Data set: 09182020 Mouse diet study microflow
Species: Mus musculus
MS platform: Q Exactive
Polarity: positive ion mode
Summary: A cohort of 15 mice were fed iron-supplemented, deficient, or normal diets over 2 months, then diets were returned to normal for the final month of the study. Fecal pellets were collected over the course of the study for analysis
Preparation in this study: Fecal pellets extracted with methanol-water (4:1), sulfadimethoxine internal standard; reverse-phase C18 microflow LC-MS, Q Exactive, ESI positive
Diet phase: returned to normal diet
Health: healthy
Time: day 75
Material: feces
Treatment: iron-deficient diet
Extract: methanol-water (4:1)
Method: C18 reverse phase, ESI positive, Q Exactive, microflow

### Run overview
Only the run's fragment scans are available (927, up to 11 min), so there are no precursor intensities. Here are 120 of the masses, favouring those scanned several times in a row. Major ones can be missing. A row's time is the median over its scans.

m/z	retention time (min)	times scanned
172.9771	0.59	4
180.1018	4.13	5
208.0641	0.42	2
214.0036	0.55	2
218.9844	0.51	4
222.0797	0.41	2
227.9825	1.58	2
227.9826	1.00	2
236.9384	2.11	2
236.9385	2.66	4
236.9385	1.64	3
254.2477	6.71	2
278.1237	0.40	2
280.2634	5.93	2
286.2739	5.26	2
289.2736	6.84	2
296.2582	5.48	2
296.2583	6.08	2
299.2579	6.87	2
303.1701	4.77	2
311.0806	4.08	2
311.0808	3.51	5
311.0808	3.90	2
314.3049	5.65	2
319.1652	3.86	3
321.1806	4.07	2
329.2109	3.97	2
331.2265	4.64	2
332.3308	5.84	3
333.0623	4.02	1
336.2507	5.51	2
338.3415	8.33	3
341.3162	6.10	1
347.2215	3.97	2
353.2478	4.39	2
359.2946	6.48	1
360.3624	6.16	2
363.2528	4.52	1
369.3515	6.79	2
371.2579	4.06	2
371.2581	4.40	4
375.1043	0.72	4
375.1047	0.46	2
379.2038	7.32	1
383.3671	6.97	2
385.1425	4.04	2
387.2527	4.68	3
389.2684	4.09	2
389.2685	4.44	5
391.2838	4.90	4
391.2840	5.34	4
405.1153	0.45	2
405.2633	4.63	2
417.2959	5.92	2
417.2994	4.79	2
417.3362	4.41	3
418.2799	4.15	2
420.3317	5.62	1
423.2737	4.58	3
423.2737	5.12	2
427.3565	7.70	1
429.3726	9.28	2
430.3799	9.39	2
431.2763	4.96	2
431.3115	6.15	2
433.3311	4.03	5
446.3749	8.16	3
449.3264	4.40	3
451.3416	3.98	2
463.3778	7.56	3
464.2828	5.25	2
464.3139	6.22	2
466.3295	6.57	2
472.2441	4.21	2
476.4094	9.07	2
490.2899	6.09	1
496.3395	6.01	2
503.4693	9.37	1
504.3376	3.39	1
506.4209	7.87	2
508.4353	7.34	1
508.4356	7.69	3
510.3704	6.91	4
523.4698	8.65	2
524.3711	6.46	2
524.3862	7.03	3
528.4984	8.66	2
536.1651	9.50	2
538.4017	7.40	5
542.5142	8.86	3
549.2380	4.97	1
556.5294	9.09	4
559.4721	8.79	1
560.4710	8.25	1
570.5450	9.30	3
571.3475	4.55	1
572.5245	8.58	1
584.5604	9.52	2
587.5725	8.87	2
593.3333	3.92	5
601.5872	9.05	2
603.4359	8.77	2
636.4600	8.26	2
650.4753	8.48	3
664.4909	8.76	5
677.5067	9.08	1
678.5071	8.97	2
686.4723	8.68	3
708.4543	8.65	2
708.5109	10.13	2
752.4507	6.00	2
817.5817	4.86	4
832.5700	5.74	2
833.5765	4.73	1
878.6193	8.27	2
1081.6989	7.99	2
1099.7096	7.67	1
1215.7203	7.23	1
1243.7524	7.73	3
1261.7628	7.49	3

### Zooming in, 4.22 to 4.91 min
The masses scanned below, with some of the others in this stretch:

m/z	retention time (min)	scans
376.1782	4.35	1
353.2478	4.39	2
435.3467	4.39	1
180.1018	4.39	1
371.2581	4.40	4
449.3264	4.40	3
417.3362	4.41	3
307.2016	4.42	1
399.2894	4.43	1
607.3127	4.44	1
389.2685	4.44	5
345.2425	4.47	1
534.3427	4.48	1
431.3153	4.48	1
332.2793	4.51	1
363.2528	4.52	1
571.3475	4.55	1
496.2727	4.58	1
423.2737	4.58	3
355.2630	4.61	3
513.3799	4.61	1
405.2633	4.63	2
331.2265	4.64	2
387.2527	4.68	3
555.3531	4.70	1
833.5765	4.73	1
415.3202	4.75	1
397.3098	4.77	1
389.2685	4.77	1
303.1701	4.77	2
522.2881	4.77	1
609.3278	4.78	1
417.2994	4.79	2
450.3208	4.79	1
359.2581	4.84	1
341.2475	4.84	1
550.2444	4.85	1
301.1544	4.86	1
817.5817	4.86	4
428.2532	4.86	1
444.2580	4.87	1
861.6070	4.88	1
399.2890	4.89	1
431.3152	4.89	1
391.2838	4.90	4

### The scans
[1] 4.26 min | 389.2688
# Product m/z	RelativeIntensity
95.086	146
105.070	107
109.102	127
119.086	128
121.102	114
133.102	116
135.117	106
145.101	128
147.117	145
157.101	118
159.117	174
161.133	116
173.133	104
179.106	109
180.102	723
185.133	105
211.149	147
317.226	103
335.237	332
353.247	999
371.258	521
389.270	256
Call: Assigned ions: 371.258 C24H35O3+, 353.247 C24H33O2+, 335.237 C24H31O+. The ion is C24H37O4+. Confidence 1.00. Likely class: Steroids and steroid derivatives.

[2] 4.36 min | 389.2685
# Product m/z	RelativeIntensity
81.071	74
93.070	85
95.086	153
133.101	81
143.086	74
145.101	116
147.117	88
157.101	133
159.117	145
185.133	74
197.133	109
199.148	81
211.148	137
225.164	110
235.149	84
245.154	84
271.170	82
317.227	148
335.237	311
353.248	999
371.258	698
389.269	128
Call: Peaks explained: 371.258 C24H35O3+, 353.248 C24H33O2+. The ion is C24H37O4+. Confidence 1.00. Likely class: Steroids and steroid derivatives.

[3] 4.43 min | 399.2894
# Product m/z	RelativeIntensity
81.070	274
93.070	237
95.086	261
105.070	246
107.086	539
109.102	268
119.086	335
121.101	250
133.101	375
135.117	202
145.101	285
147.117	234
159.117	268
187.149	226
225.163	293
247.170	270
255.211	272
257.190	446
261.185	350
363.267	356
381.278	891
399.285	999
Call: Fragments with one fitting formula: 145.101 C11H13+, 133.101 C10H13+, 119.086 C9H11+, 107.086 C8H11+, 81.070 C6H9+.

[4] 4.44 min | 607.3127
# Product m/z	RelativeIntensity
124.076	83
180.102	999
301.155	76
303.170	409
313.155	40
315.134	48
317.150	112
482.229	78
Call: Peaks explained: 317.150 C17H21N2O4+, 303.170 C17H23N2O3+, 180.102 C10H14NO2+, 124.076 C7H10NO+. Likely formula C33H42N4O7 ([M+H]+, ion C33H43N4O7+). Confidence 0.88. Likely class: Tetrapyrroles and derivatives.

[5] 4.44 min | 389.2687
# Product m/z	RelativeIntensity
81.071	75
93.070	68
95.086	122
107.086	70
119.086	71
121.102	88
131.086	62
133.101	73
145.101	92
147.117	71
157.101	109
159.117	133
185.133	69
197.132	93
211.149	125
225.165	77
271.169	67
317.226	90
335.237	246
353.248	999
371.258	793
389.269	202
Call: Assigned product ions: 371.258 C24H35O3+, 353.248 C24H33O2+. The ion is C24H37O4+. Confidence 1.00. Likely class: Steroids and steroid derivatives.

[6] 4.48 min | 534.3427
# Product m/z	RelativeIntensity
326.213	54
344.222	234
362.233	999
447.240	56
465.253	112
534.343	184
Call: Tentative formulas, best first: C30H48NO7+ 0.81. If C30H48NO7+: fragment formulas: 447.240 C25H35O7+, 362.233 C21H32NO4+, 344.222 C21H30NO3+, 326.213 C21H28NO2+.

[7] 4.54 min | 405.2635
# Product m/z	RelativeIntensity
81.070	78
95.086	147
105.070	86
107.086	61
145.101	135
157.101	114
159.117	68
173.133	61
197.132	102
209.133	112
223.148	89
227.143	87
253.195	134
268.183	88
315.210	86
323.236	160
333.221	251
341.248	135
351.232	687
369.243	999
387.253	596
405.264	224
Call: Fragments: 387.253 C24H35O4+, 369.243 C24H33O3+, 351.232 C24H31O2+. The ion is C24H37O5+. Confidence 1.00. Likely class: Steroids and steroid derivatives.

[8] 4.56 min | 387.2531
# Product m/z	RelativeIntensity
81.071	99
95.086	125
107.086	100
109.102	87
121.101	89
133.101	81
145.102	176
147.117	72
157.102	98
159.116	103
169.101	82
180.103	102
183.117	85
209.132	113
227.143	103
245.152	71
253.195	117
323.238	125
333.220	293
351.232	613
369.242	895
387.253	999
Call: Assigned ions: 369.242 C24H33O3+, 351.232 C24H31O2+, 145.102 C11H13+. The ion is C24H35O4+. Confidence 1.00. Likely class: Steroids and steroid derivatives.

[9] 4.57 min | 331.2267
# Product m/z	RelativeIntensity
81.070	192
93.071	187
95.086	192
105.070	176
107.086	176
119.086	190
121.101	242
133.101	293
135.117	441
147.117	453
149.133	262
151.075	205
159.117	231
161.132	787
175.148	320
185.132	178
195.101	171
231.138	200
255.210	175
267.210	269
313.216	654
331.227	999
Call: Assigned product ions: 313.216 C21H29O2+, 175.148 C13H19+, 161.132 C12H17+, 147.117 C11H15+, 135.117 C10H15+, 133.101 C10H13+. Level 3: related to the [M+H-H2O]+ ion of a known compound, CC(CC(=O)O)C1CCC2C3CC(O)C4CC(O)CCC4(C)C3CCC12C, with -C2H6 (-30.0470 Da). (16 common, 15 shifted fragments) That gives C21H31O3+. The scaffold is a hypothesis.

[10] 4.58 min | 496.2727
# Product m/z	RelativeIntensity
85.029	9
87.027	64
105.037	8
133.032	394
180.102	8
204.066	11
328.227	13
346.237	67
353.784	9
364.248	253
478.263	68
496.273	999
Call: Assigned ions: 478.263 C26H40NO5S+, 364.248 C21H34NO4+, 133.032 C5H9O2S+. Precursor ion composition C26H42NO6S+; no structure assigned.

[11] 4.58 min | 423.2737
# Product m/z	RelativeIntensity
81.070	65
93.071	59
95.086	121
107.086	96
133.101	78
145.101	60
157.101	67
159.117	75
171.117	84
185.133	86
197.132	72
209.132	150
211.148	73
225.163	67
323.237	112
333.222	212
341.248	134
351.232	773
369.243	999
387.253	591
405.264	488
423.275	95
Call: Assigned ions: 405.264 C24H37O5+, 387.253 C24H35O4+, 369.243 C24H33O3+, 351.232 C24H31O2+. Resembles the [M+H]+ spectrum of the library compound (CCC(CO)OC(=O)CCC(C)C1CCC2C3C(=O)CC4CC(O)CCC4(C)C3CC(=O)C12C, m/z 477.3211); the precursor differs by -C4H6. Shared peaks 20, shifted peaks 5. So [M+H]+ of C24H38O6. The link is tentative.

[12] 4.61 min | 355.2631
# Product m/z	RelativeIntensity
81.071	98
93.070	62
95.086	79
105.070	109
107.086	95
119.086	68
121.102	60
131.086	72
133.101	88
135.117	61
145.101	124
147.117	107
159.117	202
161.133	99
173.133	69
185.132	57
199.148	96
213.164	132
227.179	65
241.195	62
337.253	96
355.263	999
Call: The ion is C24H35O2+. Confidence 1.00. Likely class: Steroids and steroid derivatives.

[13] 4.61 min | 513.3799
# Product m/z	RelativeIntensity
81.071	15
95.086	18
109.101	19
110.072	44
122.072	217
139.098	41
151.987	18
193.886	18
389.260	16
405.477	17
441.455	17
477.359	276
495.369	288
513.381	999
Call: Fragment formulas: 495.369 C30H47N4O2+, 477.359 C30H45N4O+, 139.098 C6H11N4+, 122.072 C6H8N3+, 110.072 C5H8N3+, 109.101 C8H13+. Likely formula C30H48N4O3 ([M+H]+, ion C30H49N4O3+). Confidence 0.79. Likely class: Steroids and steroid derivatives.

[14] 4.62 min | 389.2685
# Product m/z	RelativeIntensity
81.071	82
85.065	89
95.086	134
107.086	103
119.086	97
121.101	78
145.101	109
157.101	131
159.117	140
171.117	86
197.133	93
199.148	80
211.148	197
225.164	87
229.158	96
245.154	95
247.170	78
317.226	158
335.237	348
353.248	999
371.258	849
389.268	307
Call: Assigned ions: 371.258 C24H35O3+, 353.248 C24H33O2+, 335.237 C24H31O+, 211.148 C16H19+. The ion is C24H37O4+. Confidence 1.00. Likely class: Steroids and steroid derivatives.

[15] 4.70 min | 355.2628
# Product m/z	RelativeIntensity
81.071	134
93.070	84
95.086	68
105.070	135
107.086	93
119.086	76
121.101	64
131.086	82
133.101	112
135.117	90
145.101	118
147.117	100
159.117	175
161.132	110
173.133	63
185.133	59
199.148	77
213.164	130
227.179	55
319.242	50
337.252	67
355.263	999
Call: The ion is C24H35O2+. Confidence 1.00. Likely class: Steroids and steroid derivatives. May be an in-source fragment.

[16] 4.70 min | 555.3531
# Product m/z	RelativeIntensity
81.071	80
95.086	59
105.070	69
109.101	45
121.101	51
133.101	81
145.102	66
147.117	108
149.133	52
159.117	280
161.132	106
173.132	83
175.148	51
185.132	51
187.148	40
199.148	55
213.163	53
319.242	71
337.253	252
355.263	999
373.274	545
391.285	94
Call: Fragments: 373.274 C24H37O3+, 159.117 C12H15+. Likely formula C30H50O9 ([M+H]+, ion C30H51O9+). Some main peaks are unassigned, so the spectrum may be mixed.

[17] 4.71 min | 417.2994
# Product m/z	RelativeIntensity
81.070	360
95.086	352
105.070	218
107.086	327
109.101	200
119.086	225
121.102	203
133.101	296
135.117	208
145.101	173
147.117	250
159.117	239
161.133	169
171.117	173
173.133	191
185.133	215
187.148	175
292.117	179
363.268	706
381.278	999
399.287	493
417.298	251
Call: Peaks explained: 363.268 C26H35O+, 81.070 C6H9+. The ion is C26H41O4+. Confidence 1.00. Likely class: Steroids and steroid derivatives.

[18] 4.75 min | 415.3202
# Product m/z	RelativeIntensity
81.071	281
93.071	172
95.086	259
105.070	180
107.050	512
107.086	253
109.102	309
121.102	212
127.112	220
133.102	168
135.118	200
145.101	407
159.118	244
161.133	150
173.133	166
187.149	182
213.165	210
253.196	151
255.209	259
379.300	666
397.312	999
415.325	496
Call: Assigned product ions: 379.300 C27H39O+, 145.101 C11H13+, 109.102 C8H13+, 107.050 C7H7O+. The ion is C27H43O3+. Confidence 0.99. Likely class: Steroids and steroid derivatives.

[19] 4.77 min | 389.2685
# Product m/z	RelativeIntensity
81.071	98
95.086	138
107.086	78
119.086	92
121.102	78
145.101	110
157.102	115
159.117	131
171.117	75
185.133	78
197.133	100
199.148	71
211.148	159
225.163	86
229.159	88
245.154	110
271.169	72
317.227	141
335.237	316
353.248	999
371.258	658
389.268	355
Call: Fragments: 371.258 C24H35O3+, 353.248 C24H33O2+. The ion is C24H37O4+. Confidence 1.00. Likely class: Steroids and steroid derivatives.

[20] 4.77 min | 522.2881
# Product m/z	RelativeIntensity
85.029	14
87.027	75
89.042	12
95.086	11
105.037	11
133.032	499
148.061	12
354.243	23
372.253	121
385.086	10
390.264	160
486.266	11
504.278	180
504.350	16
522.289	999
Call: Assigned product ions: 504.278 C28H42NO5S+, 390.264 C23H36NO4+, 372.253 C23H34NO3+, 354.243 C23H32NO2+, 133.032 C5H9O2S+, 87.027 C4H7S+. Ion formula probably C28H44NO6S+. Confidence 0.73.

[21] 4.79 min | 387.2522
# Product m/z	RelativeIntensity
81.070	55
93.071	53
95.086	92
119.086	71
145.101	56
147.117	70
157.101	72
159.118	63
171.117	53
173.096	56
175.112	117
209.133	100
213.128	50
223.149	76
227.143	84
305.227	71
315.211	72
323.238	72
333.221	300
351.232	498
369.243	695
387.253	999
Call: Assigned ions: 369.243 C24H33O3+, 351.232 C24H31O2+. Level 3: related to the [M+H-2H2O]+ ion of 3alpha,6beta,7beta,12alpha-Tetrahydroxy-5beta-cholan-24-oic Acid, CC(CCC(=O)O)C1CCC2C3C(O)C(O)C4CC(O)CCC4(C)C3CC(O)C12C, with -H2 (-2.0157 Da). 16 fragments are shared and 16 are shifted. That gives C24H35O4+. The formula is firmer than the structure.

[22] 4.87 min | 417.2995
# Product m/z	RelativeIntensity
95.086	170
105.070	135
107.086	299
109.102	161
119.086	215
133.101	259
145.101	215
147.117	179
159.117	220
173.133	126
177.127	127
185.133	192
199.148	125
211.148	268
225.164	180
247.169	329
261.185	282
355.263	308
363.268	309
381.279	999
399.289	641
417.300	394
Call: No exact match. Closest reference: 2b-Hydroxycholate, CC(CCC(=O)O)C1CCC2C3C(O)CC4CC(O)C(O)CC4(C)C3CC(O)C12C ([M+H-2H2O]+ 389.2686), shifted by +28.0313 (+C2H4). 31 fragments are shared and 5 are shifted. Ion formula C26H41O4+. The scaffold is a hypothesis.

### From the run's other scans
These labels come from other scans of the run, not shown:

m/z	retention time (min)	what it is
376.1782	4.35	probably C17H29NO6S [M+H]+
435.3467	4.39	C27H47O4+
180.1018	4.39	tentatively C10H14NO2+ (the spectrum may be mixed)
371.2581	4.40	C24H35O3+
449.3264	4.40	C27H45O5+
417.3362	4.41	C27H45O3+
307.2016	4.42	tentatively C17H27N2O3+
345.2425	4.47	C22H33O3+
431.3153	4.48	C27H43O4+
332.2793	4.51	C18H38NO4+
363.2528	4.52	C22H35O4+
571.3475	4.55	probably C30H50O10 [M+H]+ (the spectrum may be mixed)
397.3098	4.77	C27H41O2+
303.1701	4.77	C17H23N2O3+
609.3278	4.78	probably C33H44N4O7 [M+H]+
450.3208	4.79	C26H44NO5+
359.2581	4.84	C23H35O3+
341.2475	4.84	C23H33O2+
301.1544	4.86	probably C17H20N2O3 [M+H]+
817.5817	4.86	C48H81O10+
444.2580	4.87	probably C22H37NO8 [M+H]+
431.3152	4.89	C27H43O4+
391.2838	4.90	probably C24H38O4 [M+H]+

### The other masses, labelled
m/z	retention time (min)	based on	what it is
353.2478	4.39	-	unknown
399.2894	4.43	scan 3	unknown
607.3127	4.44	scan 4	probably C33H42N4O7 [M+H]+
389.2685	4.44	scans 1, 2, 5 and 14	C24H37O4+
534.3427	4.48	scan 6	unknown
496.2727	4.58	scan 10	C26H42NO6S+
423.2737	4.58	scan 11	probably C24H38O6 [M+H]+
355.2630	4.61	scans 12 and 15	C24H35O2+
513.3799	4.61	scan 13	probably C30H48N4O3 [M+H]+
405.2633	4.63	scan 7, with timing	probably [M+H-H2O]+ of the molecule that gives 423.2737 (C24H38O6)
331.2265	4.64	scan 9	C21H31O3+
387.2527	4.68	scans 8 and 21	C24H35O4+
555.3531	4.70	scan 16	probably C30H50O9 [M+H]+ (the spectrum may be mixed)
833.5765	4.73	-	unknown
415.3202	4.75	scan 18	C27H43O3+
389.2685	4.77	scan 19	C24H37O4+
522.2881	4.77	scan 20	tentatively C28H44NO6S+
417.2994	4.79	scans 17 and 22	C26H41O4+
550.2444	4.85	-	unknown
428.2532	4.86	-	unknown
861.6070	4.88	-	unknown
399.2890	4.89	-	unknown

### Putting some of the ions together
- At 4.58 min, 2 masses probably come from one molecule, C24H38O6: 423.2737 [M+H]+ and 405.2633 [M+H-H2O]+.